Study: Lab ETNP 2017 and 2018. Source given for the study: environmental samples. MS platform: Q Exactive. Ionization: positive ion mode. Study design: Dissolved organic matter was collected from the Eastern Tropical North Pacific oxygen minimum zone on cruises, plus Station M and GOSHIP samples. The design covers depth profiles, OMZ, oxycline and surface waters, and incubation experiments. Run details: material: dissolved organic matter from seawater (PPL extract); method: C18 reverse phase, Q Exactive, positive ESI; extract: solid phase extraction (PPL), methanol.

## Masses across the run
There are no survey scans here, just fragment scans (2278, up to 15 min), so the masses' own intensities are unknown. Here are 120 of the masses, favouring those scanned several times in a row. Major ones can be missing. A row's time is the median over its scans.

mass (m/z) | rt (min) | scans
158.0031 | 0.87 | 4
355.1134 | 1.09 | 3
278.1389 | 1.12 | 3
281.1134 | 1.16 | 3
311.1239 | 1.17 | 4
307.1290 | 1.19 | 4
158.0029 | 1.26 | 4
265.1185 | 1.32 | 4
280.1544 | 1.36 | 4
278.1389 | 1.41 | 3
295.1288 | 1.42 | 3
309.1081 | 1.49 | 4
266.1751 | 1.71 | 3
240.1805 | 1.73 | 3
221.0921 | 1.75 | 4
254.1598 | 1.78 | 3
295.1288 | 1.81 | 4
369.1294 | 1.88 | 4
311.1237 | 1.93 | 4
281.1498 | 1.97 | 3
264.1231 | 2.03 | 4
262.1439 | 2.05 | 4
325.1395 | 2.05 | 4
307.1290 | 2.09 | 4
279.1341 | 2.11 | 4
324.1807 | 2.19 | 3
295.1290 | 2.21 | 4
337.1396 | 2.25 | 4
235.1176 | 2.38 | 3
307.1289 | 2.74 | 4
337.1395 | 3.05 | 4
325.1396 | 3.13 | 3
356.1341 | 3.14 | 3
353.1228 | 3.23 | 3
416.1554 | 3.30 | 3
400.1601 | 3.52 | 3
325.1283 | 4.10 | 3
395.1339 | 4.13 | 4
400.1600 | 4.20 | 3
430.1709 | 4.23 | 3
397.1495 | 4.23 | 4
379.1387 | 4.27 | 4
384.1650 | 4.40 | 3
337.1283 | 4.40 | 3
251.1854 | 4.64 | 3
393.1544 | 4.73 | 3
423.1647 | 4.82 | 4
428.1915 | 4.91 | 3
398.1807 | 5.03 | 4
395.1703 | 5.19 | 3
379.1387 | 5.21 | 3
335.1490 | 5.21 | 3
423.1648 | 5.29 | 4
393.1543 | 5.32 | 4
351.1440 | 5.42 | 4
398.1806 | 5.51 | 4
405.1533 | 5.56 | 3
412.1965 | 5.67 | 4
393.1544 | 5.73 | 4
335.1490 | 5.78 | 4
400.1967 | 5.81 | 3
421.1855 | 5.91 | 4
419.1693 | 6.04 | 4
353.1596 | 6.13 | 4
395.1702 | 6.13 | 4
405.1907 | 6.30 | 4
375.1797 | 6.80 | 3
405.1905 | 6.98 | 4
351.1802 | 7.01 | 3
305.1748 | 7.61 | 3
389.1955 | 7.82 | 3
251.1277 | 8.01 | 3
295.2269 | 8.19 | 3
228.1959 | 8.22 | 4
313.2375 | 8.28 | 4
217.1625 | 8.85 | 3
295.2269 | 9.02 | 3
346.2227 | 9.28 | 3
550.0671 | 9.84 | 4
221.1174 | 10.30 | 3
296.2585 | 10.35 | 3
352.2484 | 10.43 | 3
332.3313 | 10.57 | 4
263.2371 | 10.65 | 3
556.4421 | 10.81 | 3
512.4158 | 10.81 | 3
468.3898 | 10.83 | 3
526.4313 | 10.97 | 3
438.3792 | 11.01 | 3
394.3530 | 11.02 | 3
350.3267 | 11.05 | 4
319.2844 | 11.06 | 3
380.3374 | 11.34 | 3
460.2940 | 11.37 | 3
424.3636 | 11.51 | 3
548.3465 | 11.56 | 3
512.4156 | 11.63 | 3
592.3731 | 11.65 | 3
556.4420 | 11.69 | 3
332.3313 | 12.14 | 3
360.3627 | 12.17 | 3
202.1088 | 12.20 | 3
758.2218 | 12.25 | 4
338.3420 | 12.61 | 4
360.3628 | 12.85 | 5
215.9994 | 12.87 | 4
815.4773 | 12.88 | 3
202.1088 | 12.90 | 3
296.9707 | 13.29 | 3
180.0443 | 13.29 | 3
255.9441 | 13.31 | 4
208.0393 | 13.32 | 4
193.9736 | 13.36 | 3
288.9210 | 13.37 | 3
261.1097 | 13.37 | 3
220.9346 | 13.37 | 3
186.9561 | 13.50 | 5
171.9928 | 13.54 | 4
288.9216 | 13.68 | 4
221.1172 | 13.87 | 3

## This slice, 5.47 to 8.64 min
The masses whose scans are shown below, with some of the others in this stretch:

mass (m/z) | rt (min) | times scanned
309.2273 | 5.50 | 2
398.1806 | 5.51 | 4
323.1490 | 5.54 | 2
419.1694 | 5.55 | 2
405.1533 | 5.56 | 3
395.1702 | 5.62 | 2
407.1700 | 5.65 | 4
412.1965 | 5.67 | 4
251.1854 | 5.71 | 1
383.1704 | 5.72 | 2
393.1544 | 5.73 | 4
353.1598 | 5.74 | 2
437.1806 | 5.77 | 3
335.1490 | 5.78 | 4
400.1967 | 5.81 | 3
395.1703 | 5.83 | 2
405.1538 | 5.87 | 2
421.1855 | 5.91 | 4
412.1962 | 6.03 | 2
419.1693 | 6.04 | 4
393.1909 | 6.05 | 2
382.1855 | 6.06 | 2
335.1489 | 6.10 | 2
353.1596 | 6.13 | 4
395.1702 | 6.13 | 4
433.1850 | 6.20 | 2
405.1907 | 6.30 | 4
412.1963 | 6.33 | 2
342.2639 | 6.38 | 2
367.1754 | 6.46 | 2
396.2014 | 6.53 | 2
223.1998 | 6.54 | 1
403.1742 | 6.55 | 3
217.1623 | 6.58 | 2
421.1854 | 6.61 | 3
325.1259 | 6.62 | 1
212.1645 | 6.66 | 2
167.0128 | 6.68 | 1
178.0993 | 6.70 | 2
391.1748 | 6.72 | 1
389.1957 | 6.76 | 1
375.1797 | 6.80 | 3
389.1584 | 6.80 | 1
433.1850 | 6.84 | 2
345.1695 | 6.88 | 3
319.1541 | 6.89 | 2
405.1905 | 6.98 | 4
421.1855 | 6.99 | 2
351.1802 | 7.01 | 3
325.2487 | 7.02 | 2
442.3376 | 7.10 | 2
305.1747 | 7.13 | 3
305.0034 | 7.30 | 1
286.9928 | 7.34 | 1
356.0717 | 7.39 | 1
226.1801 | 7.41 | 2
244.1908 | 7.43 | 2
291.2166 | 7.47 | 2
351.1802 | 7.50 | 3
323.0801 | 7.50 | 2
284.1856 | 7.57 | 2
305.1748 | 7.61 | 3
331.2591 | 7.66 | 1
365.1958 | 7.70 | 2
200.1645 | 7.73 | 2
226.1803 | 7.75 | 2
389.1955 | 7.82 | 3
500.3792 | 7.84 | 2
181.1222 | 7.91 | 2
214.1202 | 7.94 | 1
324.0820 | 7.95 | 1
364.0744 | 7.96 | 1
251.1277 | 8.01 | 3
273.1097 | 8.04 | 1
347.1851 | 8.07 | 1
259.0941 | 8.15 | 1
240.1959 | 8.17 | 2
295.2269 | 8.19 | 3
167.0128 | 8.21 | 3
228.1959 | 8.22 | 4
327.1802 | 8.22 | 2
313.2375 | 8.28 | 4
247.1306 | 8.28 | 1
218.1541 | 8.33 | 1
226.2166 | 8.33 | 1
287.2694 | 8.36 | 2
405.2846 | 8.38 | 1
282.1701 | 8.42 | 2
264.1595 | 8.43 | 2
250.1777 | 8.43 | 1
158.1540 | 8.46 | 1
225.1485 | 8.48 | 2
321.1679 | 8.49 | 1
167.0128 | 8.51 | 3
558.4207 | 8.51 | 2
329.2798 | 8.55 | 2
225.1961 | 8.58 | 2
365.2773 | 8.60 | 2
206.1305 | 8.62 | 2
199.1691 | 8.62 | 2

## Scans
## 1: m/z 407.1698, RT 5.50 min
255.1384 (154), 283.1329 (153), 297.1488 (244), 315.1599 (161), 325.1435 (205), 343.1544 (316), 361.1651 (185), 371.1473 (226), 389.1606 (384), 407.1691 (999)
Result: C21H27O8+; most likely C21H26O8 as [M+H]+. No structure assigned.
Peak assignments: 255.1384 = C17H19O2+; 283.1329 = C18H19O3+; 297.1488 = C19H21O3+; 315.1599 = C19H23O4+ loss of C2H4O4; 325.1435 = C20H21O4+; 343.1544 = C20H23O5+ loss of CH2O2 + H2O; 361.1651 = C20H25O6+ loss of CH2O2; 389.1606 = C21H25O7+ loss of H2O; 407.1691 = C21H27O8+ (precursor)

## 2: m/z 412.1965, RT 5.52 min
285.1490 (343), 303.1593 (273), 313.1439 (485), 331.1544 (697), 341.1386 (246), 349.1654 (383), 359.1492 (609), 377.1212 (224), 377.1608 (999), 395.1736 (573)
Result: C20H30NO8+; most likely C20H26O8 as [M+NH4]+. No structure assigned.
Peak assignments: 285.1490 = C18H21O3+; 303.1593 = C18H23O4+; 313.1439 = C19H21O4+; 331.1544 = C19H23O5+; 341.1386 = C20H21O5+; 349.1654 = C19H25O6+ loss of CH5NO2; 359.1492 = C20H23O6+ loss of 2 H2O + NH3; 377.1608 = C20H25O7+ loss of H2O + NH3

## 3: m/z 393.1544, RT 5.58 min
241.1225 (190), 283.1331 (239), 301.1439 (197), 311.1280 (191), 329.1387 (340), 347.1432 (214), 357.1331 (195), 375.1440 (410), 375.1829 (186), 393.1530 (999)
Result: Ion formula C20H25O8+; adduct and structure open.
Peak assignments: 241.1225 = C16H17O2+; 283.1331 = C18H19O3+; 301.1439 = C18H21O4+ loss of C2H4O4; 311.1280 = C19H19O4+; 329.1387 = C19H21O5+ loss of CH2O2 + H2O; 357.1331 = C20H21O6+ loss of 2 H2O; 375.1440 = C20H23O7+ loss of H2O; 393.1530 = C20H25O8+ (precursor)

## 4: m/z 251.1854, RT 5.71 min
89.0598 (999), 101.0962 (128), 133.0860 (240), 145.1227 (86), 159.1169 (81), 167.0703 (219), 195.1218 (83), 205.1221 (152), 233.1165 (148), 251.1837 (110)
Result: [M+H]+ of C12H26O5; a weak lead is Tetraethyleneglycol monobutyl ether, CCCCOCCOCCOCCOCCO or something close to it. Likely class: Organooxygen compounds.
Candidates for C12H26O5 [M+H]+, with the chance of each: Tetraethyleneglycol monobutyl ether, CCCCOCCOCCOCCOCCO (0.40); other (0.60)
Peak assignments: 89.0598 = C4H9O2+; 101.0962 = C6H13O+; 133.0860 = C6H13O3+; 145.1227 = C8H17O2+; 251.1837 = C12H27O5+ (precursor)

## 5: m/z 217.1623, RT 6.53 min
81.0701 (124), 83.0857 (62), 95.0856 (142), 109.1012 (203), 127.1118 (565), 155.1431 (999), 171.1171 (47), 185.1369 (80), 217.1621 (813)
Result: Ion formula probably C12H25OS+.
Peak assignments: 81.0701 = C6H9+; 83.0857 = C6H11+; 95.0856 = C7H11+; 109.1012 = C8H13+; 127.1118 = C8H15O+ loss of C4H10S; 155.1431 = C10H19O+ loss of C2H6S; 185.1369 = C11H21S+ loss of CH4O; 217.1621 = C12H25OS+ (precursor)

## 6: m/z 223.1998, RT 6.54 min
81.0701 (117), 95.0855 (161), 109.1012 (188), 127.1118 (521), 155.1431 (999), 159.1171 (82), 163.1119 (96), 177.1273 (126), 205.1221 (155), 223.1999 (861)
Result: No confident match or formula.

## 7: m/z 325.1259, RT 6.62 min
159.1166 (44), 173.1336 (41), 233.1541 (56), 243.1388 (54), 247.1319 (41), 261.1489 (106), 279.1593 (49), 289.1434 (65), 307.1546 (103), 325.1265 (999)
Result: Ion formula probably C14H22NaO7+. This spectrum alone may not be enough to confirm it.
Peak assignments: 159.1166 = C12H15+; 325.1265 = C14H22NaO7+ (precursor)

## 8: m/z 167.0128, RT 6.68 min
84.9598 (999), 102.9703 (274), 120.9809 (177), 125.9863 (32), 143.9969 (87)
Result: Reads as inorganic or metal-containing ion.

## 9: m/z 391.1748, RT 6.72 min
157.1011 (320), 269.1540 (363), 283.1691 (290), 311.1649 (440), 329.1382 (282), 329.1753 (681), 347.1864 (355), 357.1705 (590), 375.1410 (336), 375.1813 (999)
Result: Ion formula probably C21H27O7+.
Peak assignments: 157.1011 = C12H13+; 269.1540 = C18H21O2+; 283.1691 = C19H23O2+; 311.1649 = C20H23O3+ loss of CH4O4; 329.1382 = C19H21O5+ loss of C2H6O2; 329.1753 = C20H25O4+ loss of CH2O3; 347.1864 = C20H27O5+ loss of CO2

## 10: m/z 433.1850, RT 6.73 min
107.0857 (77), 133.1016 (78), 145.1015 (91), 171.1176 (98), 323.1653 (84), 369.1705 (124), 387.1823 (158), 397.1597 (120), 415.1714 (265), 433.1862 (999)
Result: C23H29O8+; most likely C23H28O8 as [M+H]+. No structure assigned.
Peak assignments: 107.0857 = C8H11+; 133.1016 = C10H13+; 145.1015 = C11H13+; 171.1176 = C13H15+; 323.1653 = C21H23O3+; 369.1705 = C22H25O5+ loss of CH2O2 + H2O; 433.1862 = C23H29O8+ (precursor)

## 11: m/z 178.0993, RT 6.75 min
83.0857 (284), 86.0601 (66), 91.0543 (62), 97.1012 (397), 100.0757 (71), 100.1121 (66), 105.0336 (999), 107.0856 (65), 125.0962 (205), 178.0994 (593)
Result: [M+H]+ of C8H16ClNO; best candidate, uncertain: 8-chlorooctanamide, NC(=O)CCCCCCCCl.
Candidates for C8H16ClNO [M+H]+, with the chance of each: 8-chlorooctanamide, NC(=O)CCCCCCCCl (0.57); other (0.43)
Peak assignments: 83.0857 = C6H11+ loss of C2H6ClNO; 86.0601 = C4H8NO+ loss of C4H9Cl; 97.1012 = C7H13+ loss of CH4ClNO; 100.0757 = C5H10NO+ loss of C3H7Cl; 100.1121 = C6H14N+ loss of C2H3ClO; 178.0994 = C8H17ClNO+ (precursor)

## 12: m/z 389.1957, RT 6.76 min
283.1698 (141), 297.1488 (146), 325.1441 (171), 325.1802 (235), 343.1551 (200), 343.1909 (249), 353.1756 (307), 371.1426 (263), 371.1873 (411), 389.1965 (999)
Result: Ion formula C22H29O6+; adduct and structure open.
Peak assignments: 283.1698 = C19H23O2+; 297.1488 = C19H21O3+ loss of C3H8O3; 325.1441 = C20H21O4+; 325.1802 = C21H25O3+ loss of CH2O2 + H2O; 343.1551 = C20H23O5+ loss of C2H6O; 343.1909 = C21H27O4+ loss of CH2O2; 353.1756 = C22H25O4+ loss of 2 H2O; 389.1965 = C22H29O6+ (precursor)

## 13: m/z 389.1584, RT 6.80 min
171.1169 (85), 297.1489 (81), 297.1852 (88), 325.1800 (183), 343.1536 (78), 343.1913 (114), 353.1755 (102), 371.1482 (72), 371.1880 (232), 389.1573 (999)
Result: Ion formula probably C19H26NaO7+.
Peak assignments: 171.1169 = C13H15+; 297.1489 = C19H21O3+; 389.1573 = C19H26NaO7+ (precursor)

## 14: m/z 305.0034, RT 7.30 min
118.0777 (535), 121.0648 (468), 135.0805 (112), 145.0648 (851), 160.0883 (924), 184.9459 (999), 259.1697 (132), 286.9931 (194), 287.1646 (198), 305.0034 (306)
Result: Neutral losses: H2O to 286.9931.

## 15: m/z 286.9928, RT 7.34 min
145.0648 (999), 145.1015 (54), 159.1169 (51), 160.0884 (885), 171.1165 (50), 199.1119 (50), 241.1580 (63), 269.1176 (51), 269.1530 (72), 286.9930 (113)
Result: No confident match or formula.

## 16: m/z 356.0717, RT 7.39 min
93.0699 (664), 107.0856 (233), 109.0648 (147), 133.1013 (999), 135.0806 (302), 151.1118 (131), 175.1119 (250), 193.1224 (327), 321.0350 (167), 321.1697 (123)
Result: Neutral losses: H2O + NH3 to 321.0350. Fragments with one fitting formula: 151.1118 C10H15O+, 135.0806 C9H11O+, 133.1013 C10H13+, 109.0648 C7H9O+, 107.0856 C8H11+, 93.0699 C7H9+. Tentative formulas, best first: C16H19ClNO4S+ 0.33.

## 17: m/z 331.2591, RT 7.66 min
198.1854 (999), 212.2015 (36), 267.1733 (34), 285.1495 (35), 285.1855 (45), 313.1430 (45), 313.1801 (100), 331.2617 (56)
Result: C17H35N2O4+; most likely C17H34N2O4 as [M+H]+. No structure assigned.
Candidates for C17H34N2O4 [M+H]+, with the chance of each: CCCCCCCCCC(=O)NCCN(CCO)CCC(=O)O (0.27); other (0.73)
Peak assignments: 198.1854 = C12H24NO+; 331.2617 = C17H35N2O4+ (precursor)

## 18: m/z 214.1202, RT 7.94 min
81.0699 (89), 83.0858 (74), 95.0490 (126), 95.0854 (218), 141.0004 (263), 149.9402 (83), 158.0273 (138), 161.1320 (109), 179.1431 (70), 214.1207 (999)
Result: Ion formula C12H17NNaO+; adduct and structure open. Another ion of the same compound would help confirm this.
Peak assignments: 81.0699 = C6H9+; 83.0858 = C6H11+; 95.0490 = C6H7O+; 95.0854 = C7H11+; 161.1320 = C12H17+ loss of NNaO; 214.1207 = C12H17NNaO+ (precursor)

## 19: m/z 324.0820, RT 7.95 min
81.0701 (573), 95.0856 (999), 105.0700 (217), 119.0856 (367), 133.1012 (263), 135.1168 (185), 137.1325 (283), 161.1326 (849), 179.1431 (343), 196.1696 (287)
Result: Tentative formulas, best first: C16H19ClNO2S+ 0.87. If right, neutral C16H18ClNO2S, [M+H]+. If C16H19ClNO2S+: assigned product ions: 161.1326 C12H17+, 137.1325 C10H17+, 135.1168 C10H15+, 133.1012 C10H13+, 119.0856 C9H11+, 105.0700 C8H9+, 95.0856 C7H11+, 81.0701 C6H9+.

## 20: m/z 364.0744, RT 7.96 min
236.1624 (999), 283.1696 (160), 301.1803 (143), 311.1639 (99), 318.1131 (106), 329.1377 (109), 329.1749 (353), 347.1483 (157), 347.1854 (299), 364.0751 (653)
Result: No confident match or formula.

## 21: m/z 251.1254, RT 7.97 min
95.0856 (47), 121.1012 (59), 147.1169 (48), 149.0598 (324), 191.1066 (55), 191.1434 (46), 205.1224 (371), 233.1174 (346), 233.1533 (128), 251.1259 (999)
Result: C12H20NaO4+; most likely C12H20O4 as [M+Na]+. No structure assigned.

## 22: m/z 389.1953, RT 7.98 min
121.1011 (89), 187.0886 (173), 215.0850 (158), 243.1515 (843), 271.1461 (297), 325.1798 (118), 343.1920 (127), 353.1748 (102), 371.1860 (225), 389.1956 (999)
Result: C22H29O6+; most likely C22H28O6 as [M+H]+. No structure assigned.

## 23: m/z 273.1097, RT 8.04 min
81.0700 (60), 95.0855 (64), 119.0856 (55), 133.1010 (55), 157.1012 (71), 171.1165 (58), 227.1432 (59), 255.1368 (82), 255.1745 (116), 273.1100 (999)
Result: Elutes with scan 21, and the two masses fit one molecule, C12H20O4, as [M+Na]+ there and [M+2Na-H]+ here. Without that clue: C14H18NaO4+; most likely C14H18O4 as [M+Na]+. No structure assigned.
Peak assignments: 81.0700 = C6H9+; 95.0855 = C7H11+; 119.0856 = C9H11+; 133.1010 = C10H13+; 157.1012 = C12H13+; 171.1165 = C13H15+; 273.1100 = C14H18NaO4+ (precursor)

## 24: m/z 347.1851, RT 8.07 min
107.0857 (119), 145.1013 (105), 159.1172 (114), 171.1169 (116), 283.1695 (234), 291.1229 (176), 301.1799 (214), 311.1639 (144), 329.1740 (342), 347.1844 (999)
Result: Ion formula C20H27O5+; adduct and structure open.
Peak assignments: 107.0857 = C8H11+; 145.1013 = C11H13+; 159.1172 = C12H15+; 171.1169 = C13H15+; 283.1695 = C19H23O2+ loss of CH2O2 + H2O; 291.1229 = C16H19O5+ loss of C4H8; 301.1799 = C19H25O3+ loss of CH2O2; 311.1639 = C20H23O3+ loss of 2 H2O; 347.1844 = C20H27O5+ (precursor)

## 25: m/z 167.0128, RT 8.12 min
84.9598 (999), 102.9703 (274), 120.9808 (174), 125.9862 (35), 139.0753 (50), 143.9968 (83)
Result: Reads as inorganic or metal-containing ion.

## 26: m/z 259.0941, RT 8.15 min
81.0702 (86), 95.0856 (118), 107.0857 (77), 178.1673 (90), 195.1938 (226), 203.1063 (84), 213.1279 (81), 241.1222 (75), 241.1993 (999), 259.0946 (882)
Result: C13H16NaO4+; most likely C13H16O4 as [M+Na]+. No structure assigned.

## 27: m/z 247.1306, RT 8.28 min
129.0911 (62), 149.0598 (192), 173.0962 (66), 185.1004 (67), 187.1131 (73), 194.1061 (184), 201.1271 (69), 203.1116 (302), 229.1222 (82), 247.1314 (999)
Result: C13H20NaO3+; most likely C13H20O3 as [M+Na]+. No structure assigned. Another ion of the same compound would help confirm this.
Peak assignments: 129.0911 = C7H13O2+; 149.0598 = C9H9O2+; 173.0962 = C12H13O+; 247.1314 = C13H20NaO3+ (precursor)

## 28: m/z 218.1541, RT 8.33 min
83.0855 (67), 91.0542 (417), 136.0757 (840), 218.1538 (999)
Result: [M+H]+ of C14H19NO, probably N-Cyclohexyl-2-phenylacetamide, O=C(Cc1ccccc1)NC1CCCCC1. Likely class: Benzene and substituted derivatives.
Candidates for C14H19NO [M+H]+, with the chance of each: N-Cyclohexyl-2-phenylacetamide, O=C(Cc1ccccc1)NC1CCCCC1 (0.74); other (0.26)
Peak assignments: 83.0855 = C6H11+; 91.0542 = C7H7+ benzyl/tropylium; 136.0757 = C8H10NO+ loss of C6H10; 218.1538 = C14H20NO+ (precursor)

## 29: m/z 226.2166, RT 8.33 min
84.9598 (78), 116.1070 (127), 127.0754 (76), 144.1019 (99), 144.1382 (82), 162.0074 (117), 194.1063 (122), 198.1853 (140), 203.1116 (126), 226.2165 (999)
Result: Ion formula probably C14H28NO+. This spectrum alone may not be enough to confirm it.

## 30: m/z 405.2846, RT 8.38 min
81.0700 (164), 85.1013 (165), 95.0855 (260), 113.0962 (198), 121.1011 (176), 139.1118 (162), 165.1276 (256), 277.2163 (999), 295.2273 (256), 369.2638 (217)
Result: A weak lead: MG 18:1;O3, C21H40O7, [M+H]+.
Peak assignments: 81.0700 = C6H9+; 85.1013 = C6H13+; 95.0855 = C7H11+; 113.0962 = C7H13O+; 121.1011 = C9H13+; 139.1118 = C9H15O+; 165.1276 = C11H17O+; 277.2163 = C18H29O2+; 295.2273 = C18H31O3+; 369.2638 = C21H37O5+ loss of 2 H2O

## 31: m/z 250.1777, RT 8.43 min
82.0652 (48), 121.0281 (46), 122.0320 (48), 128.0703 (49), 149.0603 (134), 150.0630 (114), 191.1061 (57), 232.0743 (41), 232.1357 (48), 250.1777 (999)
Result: Ion formula C13H25NNaO2+; adduct and structure open. Another ion of the same compound would help confirm this.

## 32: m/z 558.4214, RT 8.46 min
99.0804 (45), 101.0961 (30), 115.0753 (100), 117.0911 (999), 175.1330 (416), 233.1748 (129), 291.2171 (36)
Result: [M+NH4]+ of C27H56O10; best candidate, uncertain: PPG (9), CC(O)COC(C)COC(C)COC(C)COC(C)COC(C)COC(C)COC(C)COC(C)CO.
Candidates for C27H56O10 [M+NH4]+, with the chance of each: PPG (9), CC(O)COC(C)COC(C)COC(C)COC(C)COC(C)COC(C)COC(C)COC(C)CO (0.67); other (0.33)
Peak assignments: 99.0804 = C6H11O+; 115.0753 = C6H11O2+; 117.0911 = C6H13O2+; 175.1330 = C9H19O3+; 233.1748 = C12H25O4+

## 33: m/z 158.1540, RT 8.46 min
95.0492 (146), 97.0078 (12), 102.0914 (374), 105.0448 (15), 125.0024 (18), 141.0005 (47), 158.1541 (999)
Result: Ion formula probably C9H20NO+.
Peak assignments: 102.0914 = C5H12NO+ loss of C4H8; 158.1541 = C9H20NO+ (precursor)

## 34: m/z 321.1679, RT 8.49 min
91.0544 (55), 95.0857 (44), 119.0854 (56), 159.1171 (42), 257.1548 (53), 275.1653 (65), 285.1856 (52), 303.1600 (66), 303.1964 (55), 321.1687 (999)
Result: Ion formula probably C16H26NaO5+. Another ion of the same compound would help confirm this.
Peak assignments: 91.0544 = C7H7+; 95.0857 = C7H11+; 119.0854 = C9H11+; 159.1171 = C12H15+; 321.1687 = C16H26NaO5+ (precursor)

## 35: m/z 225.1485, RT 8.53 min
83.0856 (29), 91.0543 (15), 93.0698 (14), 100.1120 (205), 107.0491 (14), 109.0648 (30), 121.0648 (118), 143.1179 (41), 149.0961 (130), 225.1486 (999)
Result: C13H21O3+; most likely C13H20O3 as [M+H]+. No structure assigned. A better scan would help confirm this.
Peak assignments: 83.0856 = C6H11+; 91.0543 = C7H7+; 93.0698 = C7H9+; 107.0491 = C7H7O+; 109.0648 = C7H9O+; 121.0648 = C8H9O+; 149.0961 = C10H13O+ loss of C3H8O2; 225.1486 = C13H21O3+ (precursor)

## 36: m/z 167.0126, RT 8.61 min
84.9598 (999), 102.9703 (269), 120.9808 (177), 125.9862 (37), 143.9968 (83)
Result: Reads as inorganic or metal-containing ion.

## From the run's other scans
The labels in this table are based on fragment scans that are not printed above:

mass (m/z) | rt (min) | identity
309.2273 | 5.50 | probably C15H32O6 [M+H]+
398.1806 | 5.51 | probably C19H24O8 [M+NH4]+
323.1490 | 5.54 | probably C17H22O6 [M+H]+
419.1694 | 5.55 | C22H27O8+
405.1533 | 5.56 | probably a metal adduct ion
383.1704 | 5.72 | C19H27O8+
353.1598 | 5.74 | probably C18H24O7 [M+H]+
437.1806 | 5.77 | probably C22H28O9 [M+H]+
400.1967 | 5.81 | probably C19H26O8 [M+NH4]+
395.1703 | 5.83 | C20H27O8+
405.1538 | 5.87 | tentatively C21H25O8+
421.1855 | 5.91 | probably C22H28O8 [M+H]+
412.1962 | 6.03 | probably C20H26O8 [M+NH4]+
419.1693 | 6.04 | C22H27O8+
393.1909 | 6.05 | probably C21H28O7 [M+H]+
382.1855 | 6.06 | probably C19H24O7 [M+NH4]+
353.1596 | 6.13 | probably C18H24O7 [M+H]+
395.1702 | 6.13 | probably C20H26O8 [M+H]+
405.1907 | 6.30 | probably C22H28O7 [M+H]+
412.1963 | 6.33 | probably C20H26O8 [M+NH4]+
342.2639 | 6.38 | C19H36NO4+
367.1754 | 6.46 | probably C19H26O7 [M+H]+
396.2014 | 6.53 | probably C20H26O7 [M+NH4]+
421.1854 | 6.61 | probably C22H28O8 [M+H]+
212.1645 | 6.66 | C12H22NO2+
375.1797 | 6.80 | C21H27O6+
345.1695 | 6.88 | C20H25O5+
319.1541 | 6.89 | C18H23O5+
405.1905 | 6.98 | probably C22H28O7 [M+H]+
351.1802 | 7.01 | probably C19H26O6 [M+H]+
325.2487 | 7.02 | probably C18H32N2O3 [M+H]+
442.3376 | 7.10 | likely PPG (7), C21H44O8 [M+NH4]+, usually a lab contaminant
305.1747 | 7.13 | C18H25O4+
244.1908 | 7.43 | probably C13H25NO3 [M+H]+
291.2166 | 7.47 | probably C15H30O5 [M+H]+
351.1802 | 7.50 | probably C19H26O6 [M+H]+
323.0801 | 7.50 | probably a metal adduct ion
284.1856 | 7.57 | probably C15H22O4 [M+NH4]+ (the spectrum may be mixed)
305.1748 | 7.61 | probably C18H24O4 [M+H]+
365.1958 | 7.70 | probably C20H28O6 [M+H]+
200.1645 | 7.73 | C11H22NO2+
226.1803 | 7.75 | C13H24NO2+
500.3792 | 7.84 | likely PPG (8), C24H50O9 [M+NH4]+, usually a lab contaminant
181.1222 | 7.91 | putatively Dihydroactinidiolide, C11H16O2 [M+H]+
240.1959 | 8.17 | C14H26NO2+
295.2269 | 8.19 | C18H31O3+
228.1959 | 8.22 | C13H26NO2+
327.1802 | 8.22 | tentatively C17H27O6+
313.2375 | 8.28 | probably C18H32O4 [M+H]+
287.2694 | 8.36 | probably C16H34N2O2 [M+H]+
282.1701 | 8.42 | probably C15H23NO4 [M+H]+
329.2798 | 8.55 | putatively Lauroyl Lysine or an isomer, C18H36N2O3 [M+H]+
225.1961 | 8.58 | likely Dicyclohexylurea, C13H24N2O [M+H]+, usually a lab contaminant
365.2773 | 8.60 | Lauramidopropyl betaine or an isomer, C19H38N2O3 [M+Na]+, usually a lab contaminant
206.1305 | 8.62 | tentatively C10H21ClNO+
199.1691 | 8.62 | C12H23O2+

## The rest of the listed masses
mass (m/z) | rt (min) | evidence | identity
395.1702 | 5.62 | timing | probably [M+H]+ of the molecule that gives 412.1965 (C20H26O8)
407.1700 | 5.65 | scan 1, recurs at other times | probably C21H26O8 [M+H]+ (perhaps background, or a peak's tail)
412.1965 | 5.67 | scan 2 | probably C20H26O8 [M+NH4]+
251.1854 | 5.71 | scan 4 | tentatively Tetraethyleneglycol monobutyl ether or an isomer, C12H26O5 [M+H]+, usually a lab contaminant
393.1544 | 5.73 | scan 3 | C20H25O8+
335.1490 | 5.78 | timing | probably [M+H-H2O]+ of the molecule that gives 353.1598 (C18H24O7)
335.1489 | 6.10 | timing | probably [M+H-H2O]+ of the molecule that gives 353.1596 (C18H24O7)
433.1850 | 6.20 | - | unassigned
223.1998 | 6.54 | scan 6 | unassigned
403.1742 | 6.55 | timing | probably [M+H-H2O]+ of the molecule that gives 421.1854 (C22H28O8)
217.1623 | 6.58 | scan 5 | tentatively C12H25OS+
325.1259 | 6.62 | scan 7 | tentatively C14H22NaO7+
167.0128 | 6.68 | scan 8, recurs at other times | probably an inorganic or metal-containing ion (perhaps background, or a peak's tail)
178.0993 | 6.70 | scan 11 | tentatively 8-chlorooctanamide, C8H16ClNO [M+H]+
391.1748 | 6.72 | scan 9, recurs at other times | tentatively C21H27O7+ (perhaps background, or a peak's tail)
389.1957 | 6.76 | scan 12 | C22H29O6+
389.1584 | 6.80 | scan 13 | tentatively C19H26NaO7+
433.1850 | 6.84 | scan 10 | probably C23H28O8 [M+H]+
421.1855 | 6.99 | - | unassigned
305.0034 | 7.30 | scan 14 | unassigned
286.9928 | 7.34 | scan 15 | unassigned
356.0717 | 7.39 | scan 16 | unassigned
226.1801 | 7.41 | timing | probably [M+H-H2O]+ of the molecule that gives 244.1908 (C13H25NO3)
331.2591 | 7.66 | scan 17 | probably C17H34N2O4 [M+H]+
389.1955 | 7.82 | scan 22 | probably C22H28O6 [M+H]+
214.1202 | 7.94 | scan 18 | probably C12H17NNaO+
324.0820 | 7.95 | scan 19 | unassigned
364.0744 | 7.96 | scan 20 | unassigned
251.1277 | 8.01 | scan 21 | probably C12H20O4 [M+Na]+
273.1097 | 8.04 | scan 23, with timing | probably C14H18O4 [M+Na]+, though it may just be [M+2Na-H]+ of the molecule that gives 251.1277 (C12H20O4)
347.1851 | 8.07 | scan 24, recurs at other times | C20H27O5+ (perhaps background, or a peak's tail)
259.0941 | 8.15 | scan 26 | probably C13H16O4 [M+Na]+
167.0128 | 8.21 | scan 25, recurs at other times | probably an inorganic or metal-containing ion (perhaps background, or a peak's tail)
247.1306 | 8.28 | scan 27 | probably C13H20O3 [M+Na]+
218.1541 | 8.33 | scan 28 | likely N-Cyclohexyl-2-phenylacetamide, C14H19NO [M+H]+
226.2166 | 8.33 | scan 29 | tentatively C14H28NO+
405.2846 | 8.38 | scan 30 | tentatively MG 18:1;O3, C21H40O7 [M+H]+
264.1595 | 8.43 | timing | probably [M+H-H2O]+ of the molecule that gives 282.1701 (C15H23NO4)
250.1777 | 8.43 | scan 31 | probably C13H25NNaO2+
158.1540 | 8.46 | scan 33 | tentatively C9H20NO+
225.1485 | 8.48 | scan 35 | probably C13H20O3 [M+H]+
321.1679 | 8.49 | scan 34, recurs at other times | tentatively C16H26NaO5+ (perhaps background, or a peak's tail)
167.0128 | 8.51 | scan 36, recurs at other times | probably an inorganic or metal-containing ion (perhaps background, or a peak's tail)
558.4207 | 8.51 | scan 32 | tentatively PPG (9), C27H56O10 [M+NH4]+, usually a lab contaminant

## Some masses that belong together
- At 5.67 min, 2 masses probably come from one molecule, C20H26O8: 412.1965 [M+NH4]+ and 395.1702 [M+H]+.
- At 5.74 min, 2 masses probably come from one molecule, C18H24O7: 353.1598 [M+H]+ and 335.1490 [M+H-H2O]+.
- At 6.13 min, 2 masses probably come from one molecule, C18H24O7: 353.1596 [M+H]+ and 335.1489 [M+H-H2O]+.
- At 6.61 min, 2 masses probably come from one molecule, C22H28O8: 421.1854 [M+H]+ and 403.1742 [M+H-H2O]+.
- At 7.43 min, 2 masses probably come from one molecule, C13H25NO3: 244.1908 [M+H]+ and 226.1801 [M+H-H2O]+.
- At 8.42 min, 2 masses probably come from one molecule, C15H23NO4: 282.1701 [M+H]+ and 264.1595 [M+H-H2O]+.